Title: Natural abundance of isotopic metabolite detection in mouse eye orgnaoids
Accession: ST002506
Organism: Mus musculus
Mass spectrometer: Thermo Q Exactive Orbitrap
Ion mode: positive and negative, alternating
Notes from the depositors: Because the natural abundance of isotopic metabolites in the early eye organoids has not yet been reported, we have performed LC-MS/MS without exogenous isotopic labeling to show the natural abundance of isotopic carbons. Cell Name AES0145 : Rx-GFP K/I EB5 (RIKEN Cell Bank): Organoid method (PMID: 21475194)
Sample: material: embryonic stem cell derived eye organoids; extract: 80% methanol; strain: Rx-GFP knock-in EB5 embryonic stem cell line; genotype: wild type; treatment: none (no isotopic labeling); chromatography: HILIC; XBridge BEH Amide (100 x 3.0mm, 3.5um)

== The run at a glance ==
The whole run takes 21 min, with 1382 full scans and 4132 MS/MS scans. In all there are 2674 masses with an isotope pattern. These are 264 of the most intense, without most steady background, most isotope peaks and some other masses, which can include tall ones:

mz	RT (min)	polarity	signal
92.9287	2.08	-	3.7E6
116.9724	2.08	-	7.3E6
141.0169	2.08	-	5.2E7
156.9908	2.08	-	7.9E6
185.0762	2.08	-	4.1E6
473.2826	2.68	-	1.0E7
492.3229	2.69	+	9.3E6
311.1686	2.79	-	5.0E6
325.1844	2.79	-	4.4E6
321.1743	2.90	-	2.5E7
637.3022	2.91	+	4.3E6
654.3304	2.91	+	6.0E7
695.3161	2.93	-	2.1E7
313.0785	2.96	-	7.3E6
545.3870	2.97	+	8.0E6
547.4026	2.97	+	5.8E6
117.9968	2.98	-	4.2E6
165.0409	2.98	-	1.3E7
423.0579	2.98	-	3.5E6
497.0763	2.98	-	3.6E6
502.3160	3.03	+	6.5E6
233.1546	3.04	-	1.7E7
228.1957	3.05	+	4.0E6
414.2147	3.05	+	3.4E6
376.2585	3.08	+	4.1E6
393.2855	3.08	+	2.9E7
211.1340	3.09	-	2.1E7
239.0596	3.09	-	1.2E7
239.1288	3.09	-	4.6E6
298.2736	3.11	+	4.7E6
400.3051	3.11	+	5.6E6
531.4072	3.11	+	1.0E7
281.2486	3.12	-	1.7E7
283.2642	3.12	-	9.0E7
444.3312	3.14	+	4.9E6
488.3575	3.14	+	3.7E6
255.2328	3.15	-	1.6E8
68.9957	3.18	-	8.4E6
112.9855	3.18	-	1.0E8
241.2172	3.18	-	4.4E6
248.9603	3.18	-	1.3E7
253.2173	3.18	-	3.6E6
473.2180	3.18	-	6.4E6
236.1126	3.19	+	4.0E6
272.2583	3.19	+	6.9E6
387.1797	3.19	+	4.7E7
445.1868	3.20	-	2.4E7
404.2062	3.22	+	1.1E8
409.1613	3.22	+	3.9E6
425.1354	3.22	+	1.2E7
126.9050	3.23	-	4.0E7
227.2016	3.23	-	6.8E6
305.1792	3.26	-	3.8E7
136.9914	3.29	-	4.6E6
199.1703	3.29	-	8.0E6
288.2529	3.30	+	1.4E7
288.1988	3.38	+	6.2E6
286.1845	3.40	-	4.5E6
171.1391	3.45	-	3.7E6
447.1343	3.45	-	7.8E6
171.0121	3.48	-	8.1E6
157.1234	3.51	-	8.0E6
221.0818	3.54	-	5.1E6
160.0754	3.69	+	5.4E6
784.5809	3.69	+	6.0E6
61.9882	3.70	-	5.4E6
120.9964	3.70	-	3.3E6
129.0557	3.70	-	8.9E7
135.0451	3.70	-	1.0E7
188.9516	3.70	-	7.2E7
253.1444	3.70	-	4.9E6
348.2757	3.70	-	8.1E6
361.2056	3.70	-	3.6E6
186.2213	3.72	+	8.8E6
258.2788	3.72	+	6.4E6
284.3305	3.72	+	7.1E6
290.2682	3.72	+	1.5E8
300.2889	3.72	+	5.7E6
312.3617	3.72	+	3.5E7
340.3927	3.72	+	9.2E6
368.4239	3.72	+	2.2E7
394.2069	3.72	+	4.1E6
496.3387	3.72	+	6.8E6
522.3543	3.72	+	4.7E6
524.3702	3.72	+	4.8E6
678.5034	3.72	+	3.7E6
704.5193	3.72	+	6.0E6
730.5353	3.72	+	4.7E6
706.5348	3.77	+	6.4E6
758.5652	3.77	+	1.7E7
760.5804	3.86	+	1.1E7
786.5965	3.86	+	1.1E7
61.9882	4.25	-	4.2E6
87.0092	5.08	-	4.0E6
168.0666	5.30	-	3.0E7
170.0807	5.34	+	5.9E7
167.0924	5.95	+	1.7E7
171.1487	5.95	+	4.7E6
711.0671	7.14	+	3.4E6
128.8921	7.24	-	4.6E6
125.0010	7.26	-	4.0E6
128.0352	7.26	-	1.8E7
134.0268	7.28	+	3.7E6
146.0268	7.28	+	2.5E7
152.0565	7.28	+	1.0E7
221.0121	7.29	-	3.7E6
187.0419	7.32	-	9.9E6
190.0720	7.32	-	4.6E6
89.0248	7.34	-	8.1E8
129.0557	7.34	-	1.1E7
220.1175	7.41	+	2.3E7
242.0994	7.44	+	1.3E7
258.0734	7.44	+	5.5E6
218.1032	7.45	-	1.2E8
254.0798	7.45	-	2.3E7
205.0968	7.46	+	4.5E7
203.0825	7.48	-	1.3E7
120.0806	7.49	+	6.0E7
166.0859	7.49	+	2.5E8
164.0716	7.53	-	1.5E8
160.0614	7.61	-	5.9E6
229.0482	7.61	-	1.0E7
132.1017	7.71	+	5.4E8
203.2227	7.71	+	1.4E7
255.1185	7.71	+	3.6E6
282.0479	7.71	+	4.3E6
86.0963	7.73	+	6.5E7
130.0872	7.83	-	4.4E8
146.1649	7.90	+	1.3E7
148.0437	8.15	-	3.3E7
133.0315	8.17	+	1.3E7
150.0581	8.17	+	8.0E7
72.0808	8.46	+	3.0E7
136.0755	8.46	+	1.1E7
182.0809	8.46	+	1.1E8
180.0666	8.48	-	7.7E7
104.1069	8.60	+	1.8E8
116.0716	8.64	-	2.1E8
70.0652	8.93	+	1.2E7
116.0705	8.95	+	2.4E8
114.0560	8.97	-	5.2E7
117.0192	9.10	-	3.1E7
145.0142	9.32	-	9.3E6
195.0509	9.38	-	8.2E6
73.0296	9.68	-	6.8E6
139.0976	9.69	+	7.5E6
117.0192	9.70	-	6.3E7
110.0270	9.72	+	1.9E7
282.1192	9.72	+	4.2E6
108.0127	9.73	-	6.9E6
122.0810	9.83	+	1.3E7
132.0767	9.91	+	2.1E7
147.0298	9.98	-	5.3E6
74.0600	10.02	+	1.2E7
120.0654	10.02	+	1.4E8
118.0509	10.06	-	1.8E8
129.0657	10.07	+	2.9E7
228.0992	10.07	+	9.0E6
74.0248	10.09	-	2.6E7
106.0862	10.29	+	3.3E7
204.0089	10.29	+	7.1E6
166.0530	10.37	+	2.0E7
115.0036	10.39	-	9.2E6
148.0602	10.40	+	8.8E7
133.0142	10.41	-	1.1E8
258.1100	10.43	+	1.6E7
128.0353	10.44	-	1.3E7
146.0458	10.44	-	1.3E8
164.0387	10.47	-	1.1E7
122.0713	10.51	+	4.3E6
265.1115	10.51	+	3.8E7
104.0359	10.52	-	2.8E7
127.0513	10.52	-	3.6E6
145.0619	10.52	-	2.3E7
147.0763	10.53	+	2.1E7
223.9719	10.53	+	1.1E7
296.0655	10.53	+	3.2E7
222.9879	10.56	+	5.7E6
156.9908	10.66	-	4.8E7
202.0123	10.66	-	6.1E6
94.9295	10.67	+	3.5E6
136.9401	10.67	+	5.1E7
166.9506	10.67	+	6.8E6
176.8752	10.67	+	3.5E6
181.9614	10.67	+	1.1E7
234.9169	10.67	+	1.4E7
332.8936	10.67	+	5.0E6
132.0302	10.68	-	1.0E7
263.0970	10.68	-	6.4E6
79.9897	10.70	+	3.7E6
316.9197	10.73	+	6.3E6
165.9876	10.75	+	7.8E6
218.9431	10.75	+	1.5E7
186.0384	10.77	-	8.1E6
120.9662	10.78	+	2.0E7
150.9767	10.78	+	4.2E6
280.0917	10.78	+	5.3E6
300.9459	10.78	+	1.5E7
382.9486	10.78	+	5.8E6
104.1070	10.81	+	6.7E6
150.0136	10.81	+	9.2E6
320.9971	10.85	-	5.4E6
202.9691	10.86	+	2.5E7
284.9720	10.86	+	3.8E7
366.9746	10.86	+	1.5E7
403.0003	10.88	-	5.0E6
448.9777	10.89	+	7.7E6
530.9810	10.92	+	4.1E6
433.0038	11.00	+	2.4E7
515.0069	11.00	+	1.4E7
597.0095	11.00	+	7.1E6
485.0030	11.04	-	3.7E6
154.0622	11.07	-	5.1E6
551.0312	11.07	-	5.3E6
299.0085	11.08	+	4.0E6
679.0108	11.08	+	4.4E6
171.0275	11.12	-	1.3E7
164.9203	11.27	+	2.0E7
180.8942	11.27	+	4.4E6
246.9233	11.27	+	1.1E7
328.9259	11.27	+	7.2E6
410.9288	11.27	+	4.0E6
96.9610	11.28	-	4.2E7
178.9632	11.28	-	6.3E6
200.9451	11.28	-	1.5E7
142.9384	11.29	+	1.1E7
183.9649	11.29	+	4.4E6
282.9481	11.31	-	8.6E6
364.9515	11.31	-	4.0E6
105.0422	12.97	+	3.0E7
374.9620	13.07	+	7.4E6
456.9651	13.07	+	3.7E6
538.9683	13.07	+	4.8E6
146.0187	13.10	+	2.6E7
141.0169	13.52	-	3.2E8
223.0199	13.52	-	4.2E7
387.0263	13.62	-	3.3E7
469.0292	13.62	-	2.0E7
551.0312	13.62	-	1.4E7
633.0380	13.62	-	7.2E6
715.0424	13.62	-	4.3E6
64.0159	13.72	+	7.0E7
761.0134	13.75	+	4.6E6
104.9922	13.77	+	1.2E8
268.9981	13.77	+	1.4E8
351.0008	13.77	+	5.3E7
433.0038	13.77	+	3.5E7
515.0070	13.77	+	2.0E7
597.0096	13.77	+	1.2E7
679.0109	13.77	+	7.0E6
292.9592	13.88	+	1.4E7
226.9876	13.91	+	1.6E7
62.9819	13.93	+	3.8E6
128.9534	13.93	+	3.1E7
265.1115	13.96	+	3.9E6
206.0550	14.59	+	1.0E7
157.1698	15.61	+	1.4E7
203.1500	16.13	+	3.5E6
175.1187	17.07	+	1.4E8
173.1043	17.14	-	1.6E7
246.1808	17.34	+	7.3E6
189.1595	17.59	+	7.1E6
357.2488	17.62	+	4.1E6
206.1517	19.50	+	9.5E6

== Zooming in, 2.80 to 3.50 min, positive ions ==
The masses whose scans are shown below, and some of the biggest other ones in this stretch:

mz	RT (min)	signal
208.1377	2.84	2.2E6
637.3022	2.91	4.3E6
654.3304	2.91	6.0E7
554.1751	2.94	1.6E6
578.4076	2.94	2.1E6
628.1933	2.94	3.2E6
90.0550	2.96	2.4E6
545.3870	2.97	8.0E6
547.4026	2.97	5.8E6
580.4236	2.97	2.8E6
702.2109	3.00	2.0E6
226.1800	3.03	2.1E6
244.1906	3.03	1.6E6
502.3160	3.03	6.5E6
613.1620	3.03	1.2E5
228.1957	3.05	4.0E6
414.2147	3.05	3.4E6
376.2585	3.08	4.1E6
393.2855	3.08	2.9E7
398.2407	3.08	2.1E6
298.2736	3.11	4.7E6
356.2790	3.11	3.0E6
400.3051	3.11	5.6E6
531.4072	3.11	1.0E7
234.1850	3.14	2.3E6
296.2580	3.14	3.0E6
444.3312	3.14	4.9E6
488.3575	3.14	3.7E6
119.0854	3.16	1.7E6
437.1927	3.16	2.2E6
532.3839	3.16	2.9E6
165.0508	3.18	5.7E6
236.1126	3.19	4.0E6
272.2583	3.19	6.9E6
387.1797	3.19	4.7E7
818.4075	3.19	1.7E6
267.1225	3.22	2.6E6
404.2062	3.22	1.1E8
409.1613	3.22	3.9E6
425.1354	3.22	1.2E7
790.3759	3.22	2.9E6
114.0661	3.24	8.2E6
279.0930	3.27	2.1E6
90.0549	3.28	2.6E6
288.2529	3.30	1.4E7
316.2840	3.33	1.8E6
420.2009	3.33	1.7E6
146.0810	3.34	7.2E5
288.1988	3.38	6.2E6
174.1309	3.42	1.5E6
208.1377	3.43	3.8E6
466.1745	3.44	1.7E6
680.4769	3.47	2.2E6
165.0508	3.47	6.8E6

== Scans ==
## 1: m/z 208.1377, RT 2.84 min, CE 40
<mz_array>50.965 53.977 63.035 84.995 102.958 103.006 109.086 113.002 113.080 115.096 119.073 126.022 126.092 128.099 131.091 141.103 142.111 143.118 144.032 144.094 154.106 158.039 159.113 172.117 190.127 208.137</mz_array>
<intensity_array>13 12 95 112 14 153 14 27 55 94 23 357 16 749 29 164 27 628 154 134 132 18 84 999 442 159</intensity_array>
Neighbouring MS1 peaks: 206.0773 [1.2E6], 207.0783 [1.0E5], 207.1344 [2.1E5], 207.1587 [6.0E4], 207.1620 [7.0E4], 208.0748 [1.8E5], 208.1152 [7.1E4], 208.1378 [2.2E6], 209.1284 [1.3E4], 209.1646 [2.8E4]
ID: Neutral losses: H2O to 190.127, 2 H2O to 172.117, 3 H2O to 154.106.

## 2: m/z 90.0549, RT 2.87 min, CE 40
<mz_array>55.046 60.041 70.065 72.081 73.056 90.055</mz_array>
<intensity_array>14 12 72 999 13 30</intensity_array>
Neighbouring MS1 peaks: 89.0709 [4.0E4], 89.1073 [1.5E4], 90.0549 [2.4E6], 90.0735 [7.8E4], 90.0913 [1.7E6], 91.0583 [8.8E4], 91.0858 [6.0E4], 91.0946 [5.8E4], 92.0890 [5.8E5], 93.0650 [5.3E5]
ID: Ion formula probably C3H8NO2+. Some main peaks are unassigned, so the spectrum may be mixed.

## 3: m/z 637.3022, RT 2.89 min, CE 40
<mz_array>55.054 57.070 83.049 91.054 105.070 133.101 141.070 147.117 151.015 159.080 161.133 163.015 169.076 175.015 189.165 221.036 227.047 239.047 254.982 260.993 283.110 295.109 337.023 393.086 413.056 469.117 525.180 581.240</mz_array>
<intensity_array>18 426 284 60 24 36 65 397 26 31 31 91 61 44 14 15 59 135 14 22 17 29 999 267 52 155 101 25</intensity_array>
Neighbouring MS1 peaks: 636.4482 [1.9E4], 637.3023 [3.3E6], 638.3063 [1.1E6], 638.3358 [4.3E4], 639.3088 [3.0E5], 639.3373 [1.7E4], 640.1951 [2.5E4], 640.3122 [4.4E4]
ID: Ion formula probably C33H51O8P2+. Estimated probability 0.66.
Ranked candidates for C33H50O8P2 [M+H]+: CC(C)(C)c1ccc(OP2(=O)OCC3(CO2)COP(=O)(Oc2ccc(C(C)(C)C)cc2C(C)(C)C)OC3)c(C(C)(C)C)c1 0.49; not listed 0.51
Assigned peaks: 525.180 C25H35O8P2+; 469.117 C21H27O8P2+; 413.056 C17H19O8P2+; 393.086 C15H23O8P2+; 337.023 C11H15O8P2+; 239.047 C11H12O4P+; 227.047 C10H12O4P+; 175.015 C6H8O4P+; 163.015 C5H8O4P+; 147.117 C11H15+; 141.070 C11H9+; 91.054 C7H7+; 83.049 C5H7O+; 57.070 C4H9+

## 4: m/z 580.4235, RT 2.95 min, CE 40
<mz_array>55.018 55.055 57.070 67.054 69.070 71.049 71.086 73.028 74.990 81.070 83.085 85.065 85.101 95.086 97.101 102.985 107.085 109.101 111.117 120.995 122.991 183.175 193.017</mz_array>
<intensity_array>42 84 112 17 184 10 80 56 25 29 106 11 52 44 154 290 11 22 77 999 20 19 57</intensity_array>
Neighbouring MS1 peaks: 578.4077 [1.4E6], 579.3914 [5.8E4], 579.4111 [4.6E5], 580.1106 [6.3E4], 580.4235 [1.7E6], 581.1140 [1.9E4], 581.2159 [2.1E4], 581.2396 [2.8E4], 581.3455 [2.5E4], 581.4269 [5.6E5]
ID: Small ions: 111.117 C8H15+, 97.101 C7H13+, 85.101 C6H13+, 83.085 C6H11+, 73.028 C3H5O2+, 71.086 C5H11+, 69.070 C5H9+, 57.070 C4H9+, 55.055 C4H7+. Tentative formulas, best first: C30H62NO7S+ 0.35.

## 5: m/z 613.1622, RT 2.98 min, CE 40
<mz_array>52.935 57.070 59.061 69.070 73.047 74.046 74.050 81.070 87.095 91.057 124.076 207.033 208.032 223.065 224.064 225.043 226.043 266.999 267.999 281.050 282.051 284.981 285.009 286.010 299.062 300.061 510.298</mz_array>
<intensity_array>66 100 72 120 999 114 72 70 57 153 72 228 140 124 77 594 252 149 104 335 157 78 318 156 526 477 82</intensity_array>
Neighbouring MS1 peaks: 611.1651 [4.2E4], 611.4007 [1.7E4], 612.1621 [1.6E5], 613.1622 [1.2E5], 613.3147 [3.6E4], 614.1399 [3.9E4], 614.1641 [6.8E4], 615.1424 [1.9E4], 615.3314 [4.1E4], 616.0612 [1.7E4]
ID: Small ions: 124.076 C7H10NO+, 81.070 C6H9+, 69.070 C5H9+, 59.061 C2H7N2+, 57.070 C4H9+.

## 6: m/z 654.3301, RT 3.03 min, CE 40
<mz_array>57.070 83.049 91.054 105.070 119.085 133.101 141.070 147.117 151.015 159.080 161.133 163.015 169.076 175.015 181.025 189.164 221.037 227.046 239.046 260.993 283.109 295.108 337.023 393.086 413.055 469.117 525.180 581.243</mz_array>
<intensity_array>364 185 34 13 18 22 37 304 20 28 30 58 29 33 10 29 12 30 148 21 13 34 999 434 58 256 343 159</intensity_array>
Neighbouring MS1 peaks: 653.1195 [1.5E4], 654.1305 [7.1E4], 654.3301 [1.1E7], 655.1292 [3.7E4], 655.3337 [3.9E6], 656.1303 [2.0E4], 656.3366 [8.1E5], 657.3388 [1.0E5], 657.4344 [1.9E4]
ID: C33H54NO8P2+; most likely C33H50O8P2 as [M+NH4]+. No structure assigned. Estimated probability 0.74.
Ranked candidates for C33H50O8P2 [M+NH4]+: CC(C)(C)c1ccc(OP2(=O)OCC3(CO2)COP(=O)(Oc2ccc(C(C)(C)C)cc2C(C)(C)C)OC3)c(C(C)(C)C)c1 0.39; not listed 0.61
Assigned peaks: 581.243 C29H43O8P2+ (loss of C4H11N); 525.180 C25H35O8P2+; 469.117 C21H27O8P2+; 413.055 C17H19O8P2+; 393.086 C15H23O8P2+; 337.023 C11H15O8P2+; 239.046 C11H12O4P+; 163.015 C5H8O4P+; 147.117 C11H15+; 83.049 C5H7O+; 57.070 C4H9+

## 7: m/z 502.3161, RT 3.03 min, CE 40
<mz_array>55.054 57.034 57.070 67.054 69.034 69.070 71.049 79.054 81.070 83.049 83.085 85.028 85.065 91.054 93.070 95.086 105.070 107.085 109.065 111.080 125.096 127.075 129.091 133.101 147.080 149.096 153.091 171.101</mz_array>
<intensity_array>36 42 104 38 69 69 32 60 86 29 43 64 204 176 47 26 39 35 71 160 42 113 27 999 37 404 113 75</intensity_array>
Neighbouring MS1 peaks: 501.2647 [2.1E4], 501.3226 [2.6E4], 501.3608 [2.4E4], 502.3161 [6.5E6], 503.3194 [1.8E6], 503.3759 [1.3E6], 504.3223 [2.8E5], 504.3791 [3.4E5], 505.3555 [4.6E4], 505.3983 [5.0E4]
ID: Likely CCCc1ccc(C2OC(C(O)CO)C3OC(c4ccc(CCC)cc4)OC(CCC)C3O2)cc1 (C29H40O6, [M+NH4]+). Estimated probability 0.80.
Ranked candidates for C29H40O6 [M+NH4]+: CCCc1ccc(C2OC(C(O)CO)C3OC(c4ccc(CCC)cc4)OC(CCC)C3O2)cc1 0.80; not listed 0.20
Assigned peaks: 171.101 C9H15O3+; 153.091 C9H13O2+; 149.096 C10H13O+; 133.101 C10H13+; 127.075 C7H11O2+; 125.096 C8H13O+; 111.080 C7H11O+; 109.065 C7H9O+; 93.070 C7H9+; 91.054 C7H7+ benzyl/tropylium; 85.065 C5H9O+; 85.028 C4H5O2+; 83.085 C6H11+; 81.070 C6H9+; 79.054 C6H7+; 69.070 C5H9+; 69.034 C4H5O+; 57.070 C4H9+; 57.034 C3H5O+

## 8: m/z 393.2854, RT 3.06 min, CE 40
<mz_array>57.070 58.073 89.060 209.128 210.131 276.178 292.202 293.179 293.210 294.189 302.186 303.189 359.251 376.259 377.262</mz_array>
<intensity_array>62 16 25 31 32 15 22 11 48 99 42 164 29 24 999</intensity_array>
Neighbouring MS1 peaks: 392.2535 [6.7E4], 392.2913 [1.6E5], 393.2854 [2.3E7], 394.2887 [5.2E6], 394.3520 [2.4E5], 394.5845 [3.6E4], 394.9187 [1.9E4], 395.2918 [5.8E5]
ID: Ion formula probably C21H37N4O3+. Some main peaks are unassigned, so the spectrum may be mixed.

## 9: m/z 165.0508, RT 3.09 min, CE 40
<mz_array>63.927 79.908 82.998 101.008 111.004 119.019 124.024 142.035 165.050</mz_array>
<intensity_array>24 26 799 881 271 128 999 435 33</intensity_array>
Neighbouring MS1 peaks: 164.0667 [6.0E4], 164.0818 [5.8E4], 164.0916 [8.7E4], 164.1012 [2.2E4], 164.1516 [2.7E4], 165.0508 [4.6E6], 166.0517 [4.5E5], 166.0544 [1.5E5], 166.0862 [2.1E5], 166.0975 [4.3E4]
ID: Likely magnesium adduct ion: MgC6H9N2O2+. Estimated probability 0.87.

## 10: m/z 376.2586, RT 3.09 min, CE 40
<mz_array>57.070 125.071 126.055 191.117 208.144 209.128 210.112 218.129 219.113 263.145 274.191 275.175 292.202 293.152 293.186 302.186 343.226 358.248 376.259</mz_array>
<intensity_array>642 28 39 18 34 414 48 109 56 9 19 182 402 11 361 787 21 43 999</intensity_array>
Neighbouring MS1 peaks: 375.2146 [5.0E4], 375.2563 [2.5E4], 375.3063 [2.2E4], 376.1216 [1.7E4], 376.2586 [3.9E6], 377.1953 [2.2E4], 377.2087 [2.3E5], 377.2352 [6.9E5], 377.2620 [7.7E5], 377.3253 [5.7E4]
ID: Comes out with scan 8, and the two masses fit one molecule, C21H33N3O3, as [M+NH4]+ there and [M+H]+ here. Likely CC(C)(C)C(=O)Nc1cc(NC(=O)C(C)(C)C)cc(NC(=O)C(C)(C)C)c1 (C21H33N3O3, [M+H]+). Estimated probability 0.75.
Ranked candidates for C21H33N3O3 [M+H]+: CC(C)(C)C(=O)Nc1cc(NC(=O)C(C)(C)C)cc(NC(=O)C(C)(C)C)c1 0.75; not listed 0.25
Assigned peaks: 376.259 precursor; 358.248 C21H32N3O2+ (loss of H2O); 302.186 C17H24N3O2+ (loss of C4H10O); 293.186 C16H25N2O3+ (loss of C5H9N); 292.202 C16H26N3O2+ (*Nc1cc(NC(=O)C(C)(C)C)cc(NC(=O)C(C)(C)C)c1); 275.175 C16H23N2O2+ (*c1cc(NC(=O)C(C)(C)C)cc(NC(=O)C(C)(C)C)c1); 219.113 C12H15N2O2+; 218.129 C12H16N3O+; 210.112 C11H16NO3+; 209.128 C11H17N2O2+; 208.144 C11H18N3O+; 126.055 C6H8NO2+; 57.070 C4H9+ (*C(C)(C)C)

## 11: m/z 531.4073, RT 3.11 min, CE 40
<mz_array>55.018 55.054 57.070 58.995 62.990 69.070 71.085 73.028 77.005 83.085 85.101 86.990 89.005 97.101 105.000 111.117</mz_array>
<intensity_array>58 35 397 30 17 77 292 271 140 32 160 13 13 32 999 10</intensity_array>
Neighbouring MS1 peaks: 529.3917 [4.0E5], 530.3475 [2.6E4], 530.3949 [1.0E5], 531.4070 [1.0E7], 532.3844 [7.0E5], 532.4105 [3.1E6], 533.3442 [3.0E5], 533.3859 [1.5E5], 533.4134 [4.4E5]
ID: Likely CCCCCCCCCCCCOC(=O)CCSCCC(=O)OCCCCCCC(O)CCCCC or a close isomer (C30H58O5S, [M+H]+). Estimated probability 0.87.
Assigned peaks: 105.000 C3H5O2S+; 85.101 C6H13+; 77.005 C2H5OS+; 73.028 C3H5O2+; 71.085 C5H11+; 69.070 C5H9+; 57.070 C4H9+; 55.018 C3H3O+

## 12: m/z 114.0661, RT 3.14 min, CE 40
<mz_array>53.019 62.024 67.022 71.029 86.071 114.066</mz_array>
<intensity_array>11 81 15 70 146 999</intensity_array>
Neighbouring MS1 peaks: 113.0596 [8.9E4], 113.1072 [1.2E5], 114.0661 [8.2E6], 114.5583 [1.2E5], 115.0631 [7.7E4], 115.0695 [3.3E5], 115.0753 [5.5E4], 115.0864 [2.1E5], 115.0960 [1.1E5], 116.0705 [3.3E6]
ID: C4H8N3O+; most likely C4H7N3O as [M+H]+. No structure assigned.

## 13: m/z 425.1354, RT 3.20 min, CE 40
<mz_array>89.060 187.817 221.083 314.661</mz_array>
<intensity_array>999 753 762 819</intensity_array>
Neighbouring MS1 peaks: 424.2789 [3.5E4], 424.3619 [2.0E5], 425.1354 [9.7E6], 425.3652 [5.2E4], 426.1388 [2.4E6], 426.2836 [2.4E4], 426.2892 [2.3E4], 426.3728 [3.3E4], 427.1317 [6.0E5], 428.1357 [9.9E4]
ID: Ion formula probably C22H26KO6+. This ion alone may not settle the call.

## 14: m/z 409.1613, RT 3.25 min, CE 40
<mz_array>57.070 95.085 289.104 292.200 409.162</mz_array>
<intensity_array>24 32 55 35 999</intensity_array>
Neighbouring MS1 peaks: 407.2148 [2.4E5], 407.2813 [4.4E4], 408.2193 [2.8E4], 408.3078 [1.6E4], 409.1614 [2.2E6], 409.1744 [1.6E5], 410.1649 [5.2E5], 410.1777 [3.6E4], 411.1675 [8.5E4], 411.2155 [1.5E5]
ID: Appears at about the same time as scan 13, and together they fit one molecule, C22H26O6, as [M+K]+ there and [M+Na]+ here. That would make the ion C22H26NaO6+.
Ranked candidates for C22H26O6 [M+Na]+: Cc1ccc(C2OC3COC(c4ccc(C)cc4)OC3C(C(O)CO)O2)cc1 0.35; not listed 0.65
Assigned peaks: 409.162 precursor; 289.104 C14H18NaO5+; 95.085 C7H11+; 57.070 C4H9+

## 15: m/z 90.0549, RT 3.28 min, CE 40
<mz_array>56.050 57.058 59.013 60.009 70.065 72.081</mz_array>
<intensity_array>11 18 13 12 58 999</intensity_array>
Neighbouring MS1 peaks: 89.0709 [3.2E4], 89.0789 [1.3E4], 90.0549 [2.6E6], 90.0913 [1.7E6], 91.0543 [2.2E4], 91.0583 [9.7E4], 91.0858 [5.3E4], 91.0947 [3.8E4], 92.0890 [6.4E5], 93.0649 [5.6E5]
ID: Ion formula C3H8NO2+; adduct and structure open. Some main peaks are unassigned, so the spectrum may be mixed.

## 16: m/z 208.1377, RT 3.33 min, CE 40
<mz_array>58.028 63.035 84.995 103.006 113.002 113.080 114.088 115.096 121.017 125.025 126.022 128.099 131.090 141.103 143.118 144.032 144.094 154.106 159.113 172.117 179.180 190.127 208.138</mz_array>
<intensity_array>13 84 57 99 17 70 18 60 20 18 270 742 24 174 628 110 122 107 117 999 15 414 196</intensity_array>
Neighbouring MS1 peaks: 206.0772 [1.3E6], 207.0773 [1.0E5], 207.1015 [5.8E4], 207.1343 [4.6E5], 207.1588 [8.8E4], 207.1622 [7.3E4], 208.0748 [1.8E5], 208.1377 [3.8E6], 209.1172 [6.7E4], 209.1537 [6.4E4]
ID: Neutral losses: H2O to 190.127, 2 H2O to 172.117, 3 H2O to 154.106.

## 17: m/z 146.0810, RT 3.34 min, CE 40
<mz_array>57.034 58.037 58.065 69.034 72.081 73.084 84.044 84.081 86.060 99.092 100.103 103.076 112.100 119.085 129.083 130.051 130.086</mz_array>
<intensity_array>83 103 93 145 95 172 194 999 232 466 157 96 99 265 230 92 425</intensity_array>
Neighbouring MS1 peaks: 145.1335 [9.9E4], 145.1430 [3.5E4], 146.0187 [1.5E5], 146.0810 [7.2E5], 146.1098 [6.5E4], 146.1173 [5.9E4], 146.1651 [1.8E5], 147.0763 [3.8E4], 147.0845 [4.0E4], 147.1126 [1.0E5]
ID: C6H12NO3+; most likely C6H11NO3 as [M+H]+. No structure assigned.

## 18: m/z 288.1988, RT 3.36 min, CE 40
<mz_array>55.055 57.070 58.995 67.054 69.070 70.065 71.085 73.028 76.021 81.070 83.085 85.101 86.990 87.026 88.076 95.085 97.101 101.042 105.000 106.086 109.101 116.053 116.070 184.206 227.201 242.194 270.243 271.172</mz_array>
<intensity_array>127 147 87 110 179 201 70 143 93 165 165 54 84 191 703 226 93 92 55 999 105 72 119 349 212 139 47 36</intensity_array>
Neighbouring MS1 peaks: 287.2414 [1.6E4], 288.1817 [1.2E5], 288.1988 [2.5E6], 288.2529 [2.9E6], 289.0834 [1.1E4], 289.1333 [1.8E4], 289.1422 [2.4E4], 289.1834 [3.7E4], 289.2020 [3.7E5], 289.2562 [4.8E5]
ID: Tentatively 2-undecyl-1,3-thiazolidine-4-carboxylic Acid, CCCCCCCCCCCC1NC(C(=O)O)CS1 or a related isomer (C15H29NO2S, [M+H]+). This scan alone may not settle the call. Estimated probability 0.51. The spectrum may be mixed.
Assigned peaks: 242.194 C14H28NS+ (loss of CH2O2); 227.201 C14H27O2+ (loss of CH3NS); 184.206 C12H26N+; 116.070 C5H10NO2+; 116.053 C5H10NS+; 109.101 C8H13+; 106.086 C4H12NO2+; 105.000 C3H5O2S+; 101.042 C5H9S+; 97.101 C7H13+; 95.085 C7H11+; 88.076 C4H10NO+; 87.026 C4H7S+; 86.990 C3H3OS+; 85.101 C6H13+; 83.085 C6H11+; 81.070 C6H9+; 76.021 C2H6NS+; 73.028 C3H5O2+; 71.085 C5H11+; 70.065 C4H8N+; 69.070 C5H9+; 67.054 C5H7+; 58.995 C2H3S+; 57.070 C4H9+; 55.055 C4H7+

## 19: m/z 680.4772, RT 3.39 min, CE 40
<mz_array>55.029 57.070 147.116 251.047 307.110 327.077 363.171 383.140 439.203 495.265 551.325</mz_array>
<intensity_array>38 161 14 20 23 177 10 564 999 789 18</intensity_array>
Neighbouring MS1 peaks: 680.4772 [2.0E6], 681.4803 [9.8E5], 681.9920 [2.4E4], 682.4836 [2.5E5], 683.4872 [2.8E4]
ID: Likely Tris(2,4-di-tert-butylphenyl)phosphate, CC(C)(C)c1ccc(OP(=O)(Oc2ccc(C(C)(C)C)cc2C(C)(C)C)Oc2ccc(C(C)(C)C)cc2C(C)(C)C)c(C(C)(C)C)c1 (C42H63O4P, [M+NH4]+). Estimated probability 0.78.
Ranked candidates for C42H63O4P [M+NH4]+: Tris(2,4-di-tert-butylphenyl)phosphate, CC(C)(C)c1ccc(OP(=O)(Oc2ccc(C(C)(C)C)cc2C(C)(C)C)Oc2ccc(C(C)(C)C)cc2C(C)(C)C)c(C(C)(C)C)c1 0.78; not listed 0.22
Assigned peaks: 495.265 C30H40O4P+; 439.203 C26H32O4P+; 383.140 C22H24O4P+; 327.077 C18H16O4P+; 57.070 C4H9+ (*C(C)(C)C)

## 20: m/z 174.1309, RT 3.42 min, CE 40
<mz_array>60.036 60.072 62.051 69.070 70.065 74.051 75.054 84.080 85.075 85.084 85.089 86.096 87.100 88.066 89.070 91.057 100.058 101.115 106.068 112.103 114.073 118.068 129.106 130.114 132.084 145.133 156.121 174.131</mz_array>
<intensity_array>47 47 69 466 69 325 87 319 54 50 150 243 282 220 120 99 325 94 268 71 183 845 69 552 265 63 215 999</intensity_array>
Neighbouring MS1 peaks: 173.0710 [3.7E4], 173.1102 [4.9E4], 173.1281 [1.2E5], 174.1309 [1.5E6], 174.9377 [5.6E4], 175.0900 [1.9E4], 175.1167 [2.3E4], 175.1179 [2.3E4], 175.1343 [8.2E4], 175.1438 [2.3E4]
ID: Ion formula probably C9H20NS+. This spectrum alone may not be enough to confirm it. Estimated probability 0.81.
Assigned peaks: 174.131 precursor; 132.084 C6H14NS+ (loss of C3H6); 118.068 C5H12NS+ (loss of C4H8); 106.068 C4H12NS+ (loss of C5H8); 91.057 C4H11S+ (loss of C5H9N); 86.096 C5H12N+ (loss of C4H8S); 84.080 C5H10N+ (loss of C4H10S); 70.065 C4H8N+; 69.070 C5H9+

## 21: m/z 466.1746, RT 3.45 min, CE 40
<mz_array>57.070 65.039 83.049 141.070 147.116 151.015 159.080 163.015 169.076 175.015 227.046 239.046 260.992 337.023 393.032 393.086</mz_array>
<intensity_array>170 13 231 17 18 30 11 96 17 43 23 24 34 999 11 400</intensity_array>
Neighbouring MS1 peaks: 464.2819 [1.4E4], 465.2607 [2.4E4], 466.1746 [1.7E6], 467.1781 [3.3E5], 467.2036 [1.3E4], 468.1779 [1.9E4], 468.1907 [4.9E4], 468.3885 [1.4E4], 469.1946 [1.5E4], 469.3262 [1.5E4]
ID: Small ions: 83.049 C5H7O+, 57.070 C4H9+.

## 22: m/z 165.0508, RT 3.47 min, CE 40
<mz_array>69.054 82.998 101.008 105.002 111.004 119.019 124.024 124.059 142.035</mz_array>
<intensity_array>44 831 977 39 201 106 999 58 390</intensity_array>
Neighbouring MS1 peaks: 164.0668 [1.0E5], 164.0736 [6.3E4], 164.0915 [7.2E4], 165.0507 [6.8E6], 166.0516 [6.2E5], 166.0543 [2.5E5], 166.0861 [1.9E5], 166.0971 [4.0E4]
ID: Likely magnesium adduct ion: MgC6H9N2O2+. Estimated probability 0.87.

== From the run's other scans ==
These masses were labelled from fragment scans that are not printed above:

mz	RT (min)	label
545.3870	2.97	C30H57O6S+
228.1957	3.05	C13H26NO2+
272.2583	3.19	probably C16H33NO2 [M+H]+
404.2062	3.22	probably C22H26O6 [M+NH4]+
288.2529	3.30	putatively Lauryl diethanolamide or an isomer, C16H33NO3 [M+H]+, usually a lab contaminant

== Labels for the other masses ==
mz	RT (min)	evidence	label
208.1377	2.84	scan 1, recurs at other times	unassigned (perhaps background, or a peak's tail)
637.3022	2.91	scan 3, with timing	probably [M+H]+ of the molecule that gives 654.3304 (C33H50O8P2)
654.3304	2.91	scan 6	probably C33H50O8P2 [M+NH4]+
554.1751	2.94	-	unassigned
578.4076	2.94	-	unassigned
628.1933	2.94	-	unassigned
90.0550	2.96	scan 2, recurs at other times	tentatively C3H8NO2+ (the spectrum may be mixed) (perhaps background, or a peak's tail)
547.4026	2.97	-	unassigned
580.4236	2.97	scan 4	unassigned
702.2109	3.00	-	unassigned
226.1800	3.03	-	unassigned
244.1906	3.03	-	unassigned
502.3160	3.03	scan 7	likely CCCc1ccc(C2OC(C(O)CO)C3OC(c4ccc(CCC)cc4)OC(CCC)C3O2)cc1, C29H40O6 [M+NH4]+
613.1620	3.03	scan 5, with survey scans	probably an isotope peak of 612.1615
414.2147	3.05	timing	probably [M+K]+ of the molecule that gives 376.2585 (C21H33N3O3), usually a lab contaminant
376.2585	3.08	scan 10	likely CC(C)(C)C(=O)Nc1cc(NC(=O)C(C)(C)C)cc(NC(=O)C(C)(C)C)c1, C21H33N3O3 [M+H]+, usually a lab contaminant
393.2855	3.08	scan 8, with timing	probably [M+NH4]+ of the molecule that gives 376.2585 (C21H33N3O3), usually a lab contaminant
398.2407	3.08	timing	probably [M+Na]+ of the molecule that gives 376.2585 (C21H33N3O3), usually a lab contaminant
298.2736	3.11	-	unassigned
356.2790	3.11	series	probably an ethoxylated polymer, in a series 44.026 Da apart in neutral mass
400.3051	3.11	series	probably an ethoxylated polymer, in a series 44.026 Da apart in neutral mass
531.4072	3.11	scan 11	likely CCCCCCCCCCCCOC(=O)CCSCCC(=O)OCCCCCCC(O)CCCCC or an isomer, C30H58O5S [M+H]+, usually a lab contaminant
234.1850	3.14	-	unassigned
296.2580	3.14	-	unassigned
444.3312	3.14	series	probably an ethoxylated polymer, in a series 44.026 Da apart in neutral mass
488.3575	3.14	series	probably an ethoxylated polymer, in a series 44.026 Da apart in neutral mass
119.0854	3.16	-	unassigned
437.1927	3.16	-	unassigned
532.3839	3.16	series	probably an ethoxylated polymer, in a series 44.026 Da apart in neutral mass
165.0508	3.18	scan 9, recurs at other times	probably a magnesium adduct ion (perhaps background, or a peak's tail)
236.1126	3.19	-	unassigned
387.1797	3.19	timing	probably [M+H]+ of the molecule that gives 404.2062 (C22H26O6)
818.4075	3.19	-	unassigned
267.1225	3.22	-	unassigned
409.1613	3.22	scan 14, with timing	probably [M+Na]+ of the molecule that gives 404.2062 (C22H26O6)
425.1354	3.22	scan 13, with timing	probably [M+K]+ of the molecule that gives 404.2062 (C22H26O6)
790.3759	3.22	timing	probably [2M+NH4]+ of the molecule that gives 404.2062 (C22H26O6)
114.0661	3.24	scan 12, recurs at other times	probably C4H7N3O [M+H]+ (perhaps background, or a peak's tail)
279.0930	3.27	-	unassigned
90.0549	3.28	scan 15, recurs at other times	probably C3H8NO2+ (the spectrum may be mixed) (perhaps background, or a peak's tail)
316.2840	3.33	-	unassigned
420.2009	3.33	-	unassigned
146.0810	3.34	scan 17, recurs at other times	probably C6H11NO3 [M+H]+ (perhaps background, or a peak's tail)
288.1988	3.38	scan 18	tentatively 2-undecyl-1,3-thiazolidine-4-carboxylic Acid or an isomer, C15H29NO2S [M+H]+ (the spectrum may be mixed)
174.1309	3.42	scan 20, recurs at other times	tentatively C9H20NS+ (perhaps background, or a peak's tail)
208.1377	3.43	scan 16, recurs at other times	unassigned (perhaps background, or a peak's tail)
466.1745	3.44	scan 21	unassigned
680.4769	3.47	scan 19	likely Tris(2,4-di-tert-butylphenyl)phosphate, C42H63O4P [M+NH4]+, usually a lab contaminant
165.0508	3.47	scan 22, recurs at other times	probably a magnesium adduct ion (perhaps background, or a peak's tail)

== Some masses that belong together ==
- At 2.91 min, 2 masses probably come from one molecule, C33H50O8P2: 654.3304 [M+NH4]+ and 637.3022 [M+H]+.
- At 3.08 min, 4 masses probably come from one molecule, likely CC(C)(C)C(=O)Nc1cc(NC(=O)C(C)(C)C)cc(NC(=O)C(C)(C)C)c1 (C21H33N3O3), usually a lab contaminant: 376.2585 [M+H]+, 398.2407 [M+Na]+, 393.2855 [M+NH4]+ and 414.2147 [M+K]+.
- At 3.22 min, 5 masses probably come from one molecule, C22H26O6: 404.2062 [M+NH4]+, 387.1797 [M+H]+, 409.1613 [M+Na]+, 425.1354 [M+K]+ and 790.3759 [2M+NH4]+.